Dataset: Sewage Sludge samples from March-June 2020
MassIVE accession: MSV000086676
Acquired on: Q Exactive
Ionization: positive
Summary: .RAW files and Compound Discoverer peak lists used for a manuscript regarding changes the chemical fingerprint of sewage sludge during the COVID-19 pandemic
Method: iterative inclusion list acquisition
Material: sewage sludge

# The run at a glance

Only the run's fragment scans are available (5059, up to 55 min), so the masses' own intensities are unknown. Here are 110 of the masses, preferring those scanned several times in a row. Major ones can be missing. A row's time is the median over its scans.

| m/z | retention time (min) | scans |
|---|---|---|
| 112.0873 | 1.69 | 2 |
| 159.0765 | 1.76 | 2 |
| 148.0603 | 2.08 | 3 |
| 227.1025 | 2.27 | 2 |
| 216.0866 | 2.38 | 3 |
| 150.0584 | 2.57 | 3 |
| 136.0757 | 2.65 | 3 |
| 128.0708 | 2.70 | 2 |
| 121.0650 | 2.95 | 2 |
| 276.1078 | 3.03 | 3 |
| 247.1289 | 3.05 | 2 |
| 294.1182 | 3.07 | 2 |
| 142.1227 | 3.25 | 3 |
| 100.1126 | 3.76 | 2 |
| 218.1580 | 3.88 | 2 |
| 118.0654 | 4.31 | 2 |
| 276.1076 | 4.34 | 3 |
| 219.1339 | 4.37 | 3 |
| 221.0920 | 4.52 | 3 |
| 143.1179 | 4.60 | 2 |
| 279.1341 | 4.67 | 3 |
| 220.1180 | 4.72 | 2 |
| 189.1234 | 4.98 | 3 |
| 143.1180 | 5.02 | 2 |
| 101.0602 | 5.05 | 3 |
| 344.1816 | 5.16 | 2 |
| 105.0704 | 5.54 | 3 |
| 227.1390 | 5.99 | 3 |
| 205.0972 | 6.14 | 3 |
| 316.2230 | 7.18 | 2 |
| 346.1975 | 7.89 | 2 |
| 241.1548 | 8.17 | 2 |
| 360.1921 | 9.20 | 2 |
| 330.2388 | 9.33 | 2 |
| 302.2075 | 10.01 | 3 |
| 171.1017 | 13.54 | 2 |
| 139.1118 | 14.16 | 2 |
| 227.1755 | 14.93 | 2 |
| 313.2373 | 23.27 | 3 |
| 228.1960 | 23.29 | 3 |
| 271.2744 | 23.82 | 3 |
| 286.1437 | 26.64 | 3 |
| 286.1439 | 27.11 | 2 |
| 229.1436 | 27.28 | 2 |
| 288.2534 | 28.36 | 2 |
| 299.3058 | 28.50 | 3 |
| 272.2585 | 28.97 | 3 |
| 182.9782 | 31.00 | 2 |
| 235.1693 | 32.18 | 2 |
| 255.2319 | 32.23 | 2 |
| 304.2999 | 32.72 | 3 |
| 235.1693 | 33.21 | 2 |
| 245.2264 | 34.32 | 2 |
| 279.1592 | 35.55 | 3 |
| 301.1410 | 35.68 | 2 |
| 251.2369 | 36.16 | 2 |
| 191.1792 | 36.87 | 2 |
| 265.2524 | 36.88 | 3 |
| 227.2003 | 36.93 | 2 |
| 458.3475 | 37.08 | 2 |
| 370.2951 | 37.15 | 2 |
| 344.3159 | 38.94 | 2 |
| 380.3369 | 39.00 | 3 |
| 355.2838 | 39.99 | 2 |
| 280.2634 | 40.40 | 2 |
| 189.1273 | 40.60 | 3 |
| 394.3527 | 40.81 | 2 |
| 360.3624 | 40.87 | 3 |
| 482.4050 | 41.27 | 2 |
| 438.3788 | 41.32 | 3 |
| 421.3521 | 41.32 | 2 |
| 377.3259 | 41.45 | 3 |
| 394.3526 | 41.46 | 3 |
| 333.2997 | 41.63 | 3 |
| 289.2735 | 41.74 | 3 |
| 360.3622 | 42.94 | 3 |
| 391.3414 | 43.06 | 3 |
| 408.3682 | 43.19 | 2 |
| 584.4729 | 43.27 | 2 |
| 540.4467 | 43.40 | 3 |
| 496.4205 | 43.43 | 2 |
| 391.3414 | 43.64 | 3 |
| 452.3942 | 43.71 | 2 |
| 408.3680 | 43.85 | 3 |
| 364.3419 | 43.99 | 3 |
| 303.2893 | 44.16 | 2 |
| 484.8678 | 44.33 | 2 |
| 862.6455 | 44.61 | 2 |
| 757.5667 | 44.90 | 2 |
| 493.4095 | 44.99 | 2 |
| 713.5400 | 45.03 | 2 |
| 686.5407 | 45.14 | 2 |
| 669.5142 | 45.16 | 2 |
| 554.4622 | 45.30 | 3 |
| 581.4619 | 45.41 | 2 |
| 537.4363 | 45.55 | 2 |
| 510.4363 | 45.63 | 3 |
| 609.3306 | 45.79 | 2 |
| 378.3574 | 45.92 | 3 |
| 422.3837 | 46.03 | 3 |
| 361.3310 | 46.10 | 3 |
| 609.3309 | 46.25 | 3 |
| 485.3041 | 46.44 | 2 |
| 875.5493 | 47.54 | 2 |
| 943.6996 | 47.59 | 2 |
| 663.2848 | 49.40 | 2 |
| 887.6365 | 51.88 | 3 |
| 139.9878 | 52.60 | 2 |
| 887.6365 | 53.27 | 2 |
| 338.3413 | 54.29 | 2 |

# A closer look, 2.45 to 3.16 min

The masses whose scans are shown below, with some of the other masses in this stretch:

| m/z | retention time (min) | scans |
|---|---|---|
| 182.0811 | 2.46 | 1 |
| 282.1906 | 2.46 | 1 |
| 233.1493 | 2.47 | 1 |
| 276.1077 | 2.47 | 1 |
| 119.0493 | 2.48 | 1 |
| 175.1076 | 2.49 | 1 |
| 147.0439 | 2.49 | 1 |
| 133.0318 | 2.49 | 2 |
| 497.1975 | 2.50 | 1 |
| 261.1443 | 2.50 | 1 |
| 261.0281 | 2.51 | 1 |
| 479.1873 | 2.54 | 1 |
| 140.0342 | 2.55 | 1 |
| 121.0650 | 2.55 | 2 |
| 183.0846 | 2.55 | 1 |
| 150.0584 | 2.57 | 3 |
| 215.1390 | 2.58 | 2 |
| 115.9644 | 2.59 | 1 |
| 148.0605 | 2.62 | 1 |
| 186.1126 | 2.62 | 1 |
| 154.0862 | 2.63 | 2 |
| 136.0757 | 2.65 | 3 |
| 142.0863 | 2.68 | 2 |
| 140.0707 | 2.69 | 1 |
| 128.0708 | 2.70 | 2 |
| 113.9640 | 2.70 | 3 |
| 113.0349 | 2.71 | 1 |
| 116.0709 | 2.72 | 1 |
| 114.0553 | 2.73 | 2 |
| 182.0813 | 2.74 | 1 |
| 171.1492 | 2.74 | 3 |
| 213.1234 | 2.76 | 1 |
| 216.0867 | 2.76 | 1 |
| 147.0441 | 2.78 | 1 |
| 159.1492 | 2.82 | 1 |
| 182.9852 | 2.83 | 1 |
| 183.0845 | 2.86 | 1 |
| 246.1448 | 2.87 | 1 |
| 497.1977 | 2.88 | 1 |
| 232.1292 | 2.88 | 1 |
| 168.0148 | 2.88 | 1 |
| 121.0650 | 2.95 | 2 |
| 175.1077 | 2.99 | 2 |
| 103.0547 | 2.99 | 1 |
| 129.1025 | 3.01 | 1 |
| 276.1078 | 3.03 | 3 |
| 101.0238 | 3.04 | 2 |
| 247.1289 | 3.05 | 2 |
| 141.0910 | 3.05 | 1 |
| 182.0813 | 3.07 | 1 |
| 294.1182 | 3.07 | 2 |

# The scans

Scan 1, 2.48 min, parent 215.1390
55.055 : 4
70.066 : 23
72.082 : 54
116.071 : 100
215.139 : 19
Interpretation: [M+H]+ of C10H18N2O3; probably Valylproline, CC(C)C(N)C(=O)N1CCCC1C(=O)O or a near isomer. Likely class: Carboxylic acids and derivatives.
Assigned peaks: 70.066 = C4H8N+; 72.082 = C4H10N+; 116.071 = C5H10NO2+ loss of C5H9NO; 215.139 = C10H19N2O3+ precursor

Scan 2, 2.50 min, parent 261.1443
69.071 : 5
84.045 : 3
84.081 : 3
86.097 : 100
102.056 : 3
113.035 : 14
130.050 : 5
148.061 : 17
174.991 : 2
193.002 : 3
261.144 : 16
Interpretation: [M+H]+ of C11H20N2O5; probably Leu-Glu, CC(C)CC(N)C(=O)NC(CCC(=O)O)C(=O)O or a near isomer. Likely class: Carboxylic acids and derivatives.
Assigned peaks: 69.071 = C5H9+; 86.097 = C5H12N+; 113.035 = C4H5N2O2+; 130.050 = C5H8NO3+; 148.061 = C5H10NO4+; 261.144 = C11H21N2O5+ precursor

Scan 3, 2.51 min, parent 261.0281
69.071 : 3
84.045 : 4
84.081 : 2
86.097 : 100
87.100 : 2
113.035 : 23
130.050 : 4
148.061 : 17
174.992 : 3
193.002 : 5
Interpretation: Fragments with one fitting formula: 113.035 C4H5N2O2+.

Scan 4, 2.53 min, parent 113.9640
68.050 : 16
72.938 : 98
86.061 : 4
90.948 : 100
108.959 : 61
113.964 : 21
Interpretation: Reads as iron adduct ion (FeC2H4NO+).

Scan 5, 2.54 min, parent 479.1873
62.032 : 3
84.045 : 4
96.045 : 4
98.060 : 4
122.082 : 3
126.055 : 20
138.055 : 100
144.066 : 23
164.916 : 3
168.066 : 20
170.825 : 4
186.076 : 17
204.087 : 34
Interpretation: [M+H-H2O]+ of C19H32N2O13; probably (NAG)(NAM)-None, CC(=O)NC1C(OC2C(CO)OC(O)C(NC(C)=O)C2OC(C)C(=O)O)OC(CO)C(O)C1O or a near isomer. Likely class: Organooxygen compounds.
Assigned peaks: 84.045 = C4H6NO+; 96.045 = C5H6NO+; 126.055 = C6H8NO2+; 138.055 = C7H8NO2+; 144.066 = C6H10NO3+; 168.066 = C8H10NO3+; 186.076 = C8H12NO4+; 204.087 = C8H14NO5+
Possible structures (probability): (NAG)(NAM)-None, CC(=O)NC1C(OC2C(CO)OC(O)C(NC(C)=O)C2OC(C)C(=O)O)OC(CO)C(O)C1O as [M+H-H2O]+ 0.48; (NAG)(anNAM)-None, CC(=O)NC1C(OC2C3COC(O3)C(NC(C)=O)C2OC(C)C(=O)O)OC(CO)C(O)C1O as [M+H]+ 0.07; beta-MurNAc-(1->4)-GlcpNAc, CC(=O)NC1C(O)OC(CO)C(OC2OC(CO)C(O)C(OC(C)C(=O)O)C2NC(C)=O)C1O as [M+H-H2O]+ 0.07; CC(=O)NC1C(OC(=O)C(C)OC2C(O)C(CO)OC(O)C2NC(C)=O)OC(CO)C(O)C1O as [M+H-H2O]+ 0.03; not listed 0.35

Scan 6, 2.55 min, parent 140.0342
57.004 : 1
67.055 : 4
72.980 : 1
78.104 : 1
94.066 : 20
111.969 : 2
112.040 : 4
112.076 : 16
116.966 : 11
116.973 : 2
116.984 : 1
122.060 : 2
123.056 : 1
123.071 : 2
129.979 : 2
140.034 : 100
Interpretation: Ion formula probably C6H6NO3+. This spectrum alone may not be enough to confirm it.

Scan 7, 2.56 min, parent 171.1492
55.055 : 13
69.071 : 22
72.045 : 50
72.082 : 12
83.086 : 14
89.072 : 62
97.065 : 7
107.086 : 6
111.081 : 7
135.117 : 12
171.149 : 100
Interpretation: [M+H]+ of C9H18N2O; best candidate, uncertain: 3-Cyclohexyl-1,1-dimethylurea, CN(C)C(=O)NC1CCCCC1.
Assigned peaks: 55.055 = C4H7+; 69.071 = C5H9+; 72.045 = C3H6NO+ loss of C6H13N; 72.082 = C4H10N+ loss of C5H9NO; 83.086 = C6H11+ loss of C3H8N2O; 89.072 = C3H9N2O+ loss of C6H10; 97.065 = C6H9O+ loss of C3H10N2; 107.086 = C8H11+; 111.081 = C7H11O+ loss of C2H8N2; 171.149 = C9H19N2O+ precursor
Possible structures for C9H18N2O [M+H]+ (probability): 3-Cyclohexyl-1,1-dimethylurea, CN(C)C(=O)NC1CCCCC1 0.60; not listed 0.40

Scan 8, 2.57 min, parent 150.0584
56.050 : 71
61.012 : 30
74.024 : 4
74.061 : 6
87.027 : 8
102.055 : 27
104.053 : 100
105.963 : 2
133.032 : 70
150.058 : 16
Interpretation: Methionine, C5H11NO2S, [M+H]+, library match (level 2). SMILES C(=O)(O)C(N)CCSC Stereochemistry is not determined. Class: Organic acids and derivatives > Carboxylic acids and derivatives.
Assigned peaks: 56.050 = C3H6N+ loss of C2H6O2S; 61.012 = C2H5S+ loss of C3H7NO2; 74.024 = C2H4NO2+ loss of C3H8S; 74.061 = C3H8NO+ loss of C2H4OS; 87.027 = C4H7S+ loss of CH5NO2; 102.055 = C4H8NO2+ loss of CH4S; 104.053 = C4H10NS+ loss of CH2O2; 133.032 = C5H9O2S+ loss of NH3; 150.058 = C5H12NO2S+ precursor

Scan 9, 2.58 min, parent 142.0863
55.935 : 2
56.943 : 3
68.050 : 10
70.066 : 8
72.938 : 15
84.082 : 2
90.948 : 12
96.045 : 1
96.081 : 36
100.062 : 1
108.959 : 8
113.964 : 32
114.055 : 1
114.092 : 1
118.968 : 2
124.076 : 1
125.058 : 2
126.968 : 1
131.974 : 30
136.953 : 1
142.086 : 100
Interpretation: Ion formula probably C7H12NO2+.

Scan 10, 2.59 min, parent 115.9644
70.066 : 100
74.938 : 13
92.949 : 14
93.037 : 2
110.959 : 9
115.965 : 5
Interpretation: Reads as inorganic or metal-containing ion. A better scan would help confirm this.

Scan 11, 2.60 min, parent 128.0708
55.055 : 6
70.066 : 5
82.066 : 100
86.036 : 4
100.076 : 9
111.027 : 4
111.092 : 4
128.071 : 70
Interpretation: Ion formula C6H10NO2+; adduct and structure open.
Assigned peaks: 55.055 = C4H7+ loss of C2H3NO2; 70.066 = C4H8N+ loss of C2H2O2; 82.066 = C5H8N+ loss of CH2O2; 100.076 = C5H10NO+ loss of CO; 128.071 = C6H10NO2+ precursor

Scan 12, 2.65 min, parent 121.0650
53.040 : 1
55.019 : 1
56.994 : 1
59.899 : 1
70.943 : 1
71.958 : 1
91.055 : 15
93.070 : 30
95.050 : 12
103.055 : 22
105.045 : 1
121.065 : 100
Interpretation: Ion formula C8H9O+; adduct and structure open.
Assigned peaks: 53.040 = C4H5+ loss of C4H4O; 91.055 = C7H7+ loss of CH2O; 93.070 = C7H9+ loss of CO; 95.050 = C6H7O+ loss of C2H2; 103.055 = C8H7+ loss of H2O; 121.065 = C8H9O+ precursor

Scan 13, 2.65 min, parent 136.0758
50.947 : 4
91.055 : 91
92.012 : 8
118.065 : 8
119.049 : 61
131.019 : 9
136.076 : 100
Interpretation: Ion formula C8H10NO+; adduct and structure open.
Assigned peaks: 91.055 = C7H7+ loss of CH3NO; 118.065 = C8H8N+ loss of H2O; 119.049 = C8H7O+ loss of NH3; 136.076 = C8H10NO+ precursor

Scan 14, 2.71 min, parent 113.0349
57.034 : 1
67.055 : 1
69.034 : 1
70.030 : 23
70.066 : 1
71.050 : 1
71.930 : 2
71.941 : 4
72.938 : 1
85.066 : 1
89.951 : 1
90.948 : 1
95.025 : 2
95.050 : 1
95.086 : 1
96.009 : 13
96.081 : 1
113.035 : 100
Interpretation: Level 2: Uracil | C4H4N2O2 | [M+H]+ | O=c1cc[nH]c(=O)[nH]1. (Organoheterocyclic compounds / Diazines).
Assigned peaks: 70.030 = C3H4NO+ loss of HNCO; 95.025 = C4H3N2O+ loss of H2O; 96.009 = C4H2NO2+ loss of NH3; 113.035 = C4H5N2O2+ precursor

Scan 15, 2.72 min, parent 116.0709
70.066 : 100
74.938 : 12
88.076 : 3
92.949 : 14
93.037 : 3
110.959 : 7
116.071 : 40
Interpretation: Ion formula C5H10NO2+; adduct and structure open. Likely class: Carboxylic acids and derivatives. Possibly formed in the source.
Assigned peaks: 70.066 = C4H8N+ loss of CH2O2; 116.071 = C5H10NO2+ precursor

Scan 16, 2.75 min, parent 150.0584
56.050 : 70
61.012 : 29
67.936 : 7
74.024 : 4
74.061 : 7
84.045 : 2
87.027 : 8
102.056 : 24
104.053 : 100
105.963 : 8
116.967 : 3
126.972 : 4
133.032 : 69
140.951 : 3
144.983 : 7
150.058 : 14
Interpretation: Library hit: Methionine; C5H11NO2S; [M+H]+; CSCCC(N)C(=O)O. Belongs to Organic acids and derivatives / Carboxylic acids and derivatives.
Assigned peaks: 56.050 = C3H6N+ loss of C2H6O2S; 61.012 = C2H5S+ loss of C3H7NO2; 74.024 = C2H4NO2+ loss of C3H8S; 74.061 = C3H8NO+ loss of C2H4OS; 84.045 = C4H6NO+; 87.027 = C4H7S+ loss of CH5NO2; 102.056 = C4H8NO2+ loss of CH4S; 104.053 = C4H10NS+ loss of CH2O2; 133.032 = C5H9O2S+ loss of NH3; 150.058 = C5H12NO2S+ precursor

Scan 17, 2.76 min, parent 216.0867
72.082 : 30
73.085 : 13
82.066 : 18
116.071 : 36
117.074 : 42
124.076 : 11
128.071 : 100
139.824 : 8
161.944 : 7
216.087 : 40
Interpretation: C9H14NO5+; most likely C9H13NO5 as [M+H]+. No structure assigned. Likely class: Carboxylic acids and derivatives.
Assigned peaks: 72.082 = C4H10N+; 82.066 = C5H8N+; 116.071 = C5H10NO2+; 124.076 = C7H10NO+ loss of C2H4O4; 128.071 = C6H10NO2+ loss of C3H4O3; 216.087 = C9H14NO5+ precursor
Possible structures for C9H13NO5 [M+H]+ (probability): O=C(O)C(=O)CCN1CCCC1C(=O)O (in silico) 0.18; Succinyl-L-proline, O=C(O)CCC(=O)N1CCCC1C(=O)O 0.07; not listed 0.75

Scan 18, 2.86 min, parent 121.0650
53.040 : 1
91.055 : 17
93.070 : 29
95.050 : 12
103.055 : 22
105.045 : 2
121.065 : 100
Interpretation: Ion formula C8H9O+; adduct and structure open.
Assigned peaks: 53.040 = C4H5+ loss of C4H4O; 91.055 = C7H7+ loss of CH2O; 93.070 = C7H9+ loss of CO; 95.050 = C6H7O+ loss of C2H2; 103.055 = C8H7+ loss of H2O; 121.065 = C8H9O+ precursor

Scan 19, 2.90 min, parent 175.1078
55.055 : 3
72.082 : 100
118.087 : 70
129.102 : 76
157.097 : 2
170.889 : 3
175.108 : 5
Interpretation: Putatively Gly-Val (C7H14N2O3, [M+H]+): CC(C)C(N=C(O)CN)C(=O)O Ambiguous: CC(CC(N)=O)NC(C)C(=O)O fits too. (Carboxylic acids and derivatives).
Assigned peaks: 55.055 = C4H7+; 72.082 = C4H10N+; 118.087 = C5H12NO2+ loss of C2H3NO; 129.102 = C6H13N2O+ loss of CH2O2; 157.097 = C7H13N2O2+ loss of H2O; 175.108 = C7H15N2O3+ precursor

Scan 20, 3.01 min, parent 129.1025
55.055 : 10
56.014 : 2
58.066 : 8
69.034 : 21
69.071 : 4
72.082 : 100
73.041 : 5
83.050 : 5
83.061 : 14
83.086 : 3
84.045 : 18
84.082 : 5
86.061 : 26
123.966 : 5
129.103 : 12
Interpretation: C6H13N2O+; most likely C6H12N2O as [M+H]+. No structure assigned. Likely class: Carboxylic acids and derivatives.
Assigned peaks: 55.055 = C4H7+ loss of C2H6N2O; 58.066 = C3H8N+ loss of C3H5NO; 69.034 = C4H5O+ loss of C2H8N2; 69.071 = C5H9+ loss of CH4N2O; 72.082 = C4H10N+ loss of C2H3NO; 73.041 = C2H5N2O+ loss of C4H8; 83.050 = C5H7O+ loss of CH6N2; 83.061 = C4H7N2+ loss of C2H6O; 84.045 = C4H6NO+ loss of C2H7N; 84.082 = C5H10N+ loss of CH3NO; 86.061 = C4H8NO+ loss of C2H5N; 129.103 = C6H13N2O+ precursor

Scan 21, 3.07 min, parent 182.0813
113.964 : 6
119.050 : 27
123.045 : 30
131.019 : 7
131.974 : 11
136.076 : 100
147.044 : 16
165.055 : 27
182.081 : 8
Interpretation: C9H11NO3, seen as [M+H]+. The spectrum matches Tyrosine, NC(Cc1ccc(O)cc1)C(=O)O (MSI level 2). Class: Organic acids and derivatives > Carboxylic acids and derivatives.
Assigned peaks: 119.050 = C8H7O+ loss of CH5NO2; 123.045 = C7H7O2+ loss of C2H5NO; 136.076 = C8H10NO+ loss of CH2O2; 147.044 = C9H7O2+ loss of H2O + NH3; 165.055 = C9H9O3+ loss of NH3; 182.081 = C9H12NO3+ precursor

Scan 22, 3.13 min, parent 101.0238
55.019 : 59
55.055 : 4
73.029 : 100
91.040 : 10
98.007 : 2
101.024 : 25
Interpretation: Ion formula C4H5O3+; adduct and structure open.
Assigned peaks: 55.019 = C3H3O+ loss of CH2O2; 73.029 = C3H5O2+ loss of CO; 101.024 = C4H5O3+ precursor

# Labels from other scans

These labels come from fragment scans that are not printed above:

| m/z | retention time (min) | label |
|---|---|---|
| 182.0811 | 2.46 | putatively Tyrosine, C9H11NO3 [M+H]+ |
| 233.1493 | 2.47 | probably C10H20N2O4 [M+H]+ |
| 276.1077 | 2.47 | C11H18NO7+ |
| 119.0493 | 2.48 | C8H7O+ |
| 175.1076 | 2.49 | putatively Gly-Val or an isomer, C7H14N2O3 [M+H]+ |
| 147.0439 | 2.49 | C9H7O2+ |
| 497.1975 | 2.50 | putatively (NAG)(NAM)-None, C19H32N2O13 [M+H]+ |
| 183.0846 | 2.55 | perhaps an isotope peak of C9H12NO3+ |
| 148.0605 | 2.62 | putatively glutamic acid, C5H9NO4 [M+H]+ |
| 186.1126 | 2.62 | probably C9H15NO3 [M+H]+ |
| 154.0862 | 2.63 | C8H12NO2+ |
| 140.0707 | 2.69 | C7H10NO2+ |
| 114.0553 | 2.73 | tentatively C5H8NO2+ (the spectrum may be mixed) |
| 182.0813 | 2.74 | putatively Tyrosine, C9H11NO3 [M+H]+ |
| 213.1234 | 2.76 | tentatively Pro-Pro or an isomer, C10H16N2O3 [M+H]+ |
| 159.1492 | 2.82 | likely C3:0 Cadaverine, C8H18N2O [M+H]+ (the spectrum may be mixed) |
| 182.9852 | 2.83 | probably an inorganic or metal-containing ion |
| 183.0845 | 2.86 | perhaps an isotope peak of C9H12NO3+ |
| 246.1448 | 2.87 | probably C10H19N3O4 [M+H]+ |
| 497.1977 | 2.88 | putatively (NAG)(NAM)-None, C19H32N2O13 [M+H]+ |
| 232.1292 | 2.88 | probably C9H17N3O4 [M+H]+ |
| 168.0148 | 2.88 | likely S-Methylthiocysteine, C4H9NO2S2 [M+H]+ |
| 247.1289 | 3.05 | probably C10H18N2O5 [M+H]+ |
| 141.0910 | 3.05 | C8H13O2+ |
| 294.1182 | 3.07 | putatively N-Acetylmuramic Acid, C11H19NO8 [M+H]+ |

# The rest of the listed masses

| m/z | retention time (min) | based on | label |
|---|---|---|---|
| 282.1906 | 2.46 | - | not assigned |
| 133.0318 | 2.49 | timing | probably [M+H-NH3]+ of the molecule that gives 150.0584 (putatively Methionine) |
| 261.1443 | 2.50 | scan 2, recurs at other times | likely Leu-Glu or an isomer, C11H20N2O5 [M+H]+ (perhaps background, or a peak's tail) |
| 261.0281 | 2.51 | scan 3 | not assigned |
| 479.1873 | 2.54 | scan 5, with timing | probably [M+H-H2O]+ of the molecule that gives 497.1975 (putatively (NAG)(NAM)-None) |
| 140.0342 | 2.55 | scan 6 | tentatively C6H6NO3+ |
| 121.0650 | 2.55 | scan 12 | C8H9O+ |
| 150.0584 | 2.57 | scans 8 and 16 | putatively Methionine, C5H11NO2S [M+H]+ |
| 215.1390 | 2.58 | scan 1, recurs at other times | likely Valylproline or an isomer, C10H18N2O3 [M+H]+ (perhaps background, or a peak's tail) |
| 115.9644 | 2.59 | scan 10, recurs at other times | probably an inorganic or metal-containing ion (perhaps background, or a peak's tail) |
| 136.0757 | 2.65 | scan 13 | C8H10NO+ |
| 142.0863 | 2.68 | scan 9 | tentatively C7H12NO2+ |
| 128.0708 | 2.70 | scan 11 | C6H10NO2+ |
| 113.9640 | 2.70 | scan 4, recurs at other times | probably an iron adduct ion (perhaps background, or a peak's tail) |
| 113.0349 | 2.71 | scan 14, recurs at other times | putatively Uracil, C4H4N2O2 [M+H]+ (perhaps background, or a peak's tail) |
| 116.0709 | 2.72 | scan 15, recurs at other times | C5H10NO2+ (perhaps background, or a peak's tail) |
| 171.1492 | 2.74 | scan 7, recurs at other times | tentatively 3-Cyclohexyl-1,1-dimethylurea, C9H18N2O [M+H]+ (perhaps background, or a peak's tail) |
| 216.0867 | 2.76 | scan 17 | probably C9H13NO5 [M+H]+ |
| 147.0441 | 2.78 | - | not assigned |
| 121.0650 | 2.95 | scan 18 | C8H9O+ |
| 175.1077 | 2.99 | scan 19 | putatively Gly-Val or an isomer, C7H14N2O3 [M+H]+ |
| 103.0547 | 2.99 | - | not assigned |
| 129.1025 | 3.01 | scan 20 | probably C6H12N2O [M+H]+ |
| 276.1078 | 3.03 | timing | probably [M+H-H2O]+ of the molecule that gives 294.1182 (putatively N-Acetylmuramic Acid) |
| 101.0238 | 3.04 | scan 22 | C4H5O3+ |
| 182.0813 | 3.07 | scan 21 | putatively Tyrosine, C9H11NO3 [M+H]+ |

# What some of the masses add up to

- At 2.50 min, 2 masses probably come from one molecule, putatively (NAG)(NAM)-None (C19H32N2O13): 497.1975 [M+H]+ and 479.1873 [M+H-H2O]+.
- At 2.57 min, 2 masses probably come from one molecule, putatively Methionine (C5H11NO2S): 150.0584 [M+H]+ and 133.0318 [M+H-NH3]+.
- At 3.07 min, 2 masses probably come from one molecule, putatively N-Acetylmuramic Acid (C11H19NO8): 294.1182 [M+H]+ and 276.1078 [M+H-H2O]+.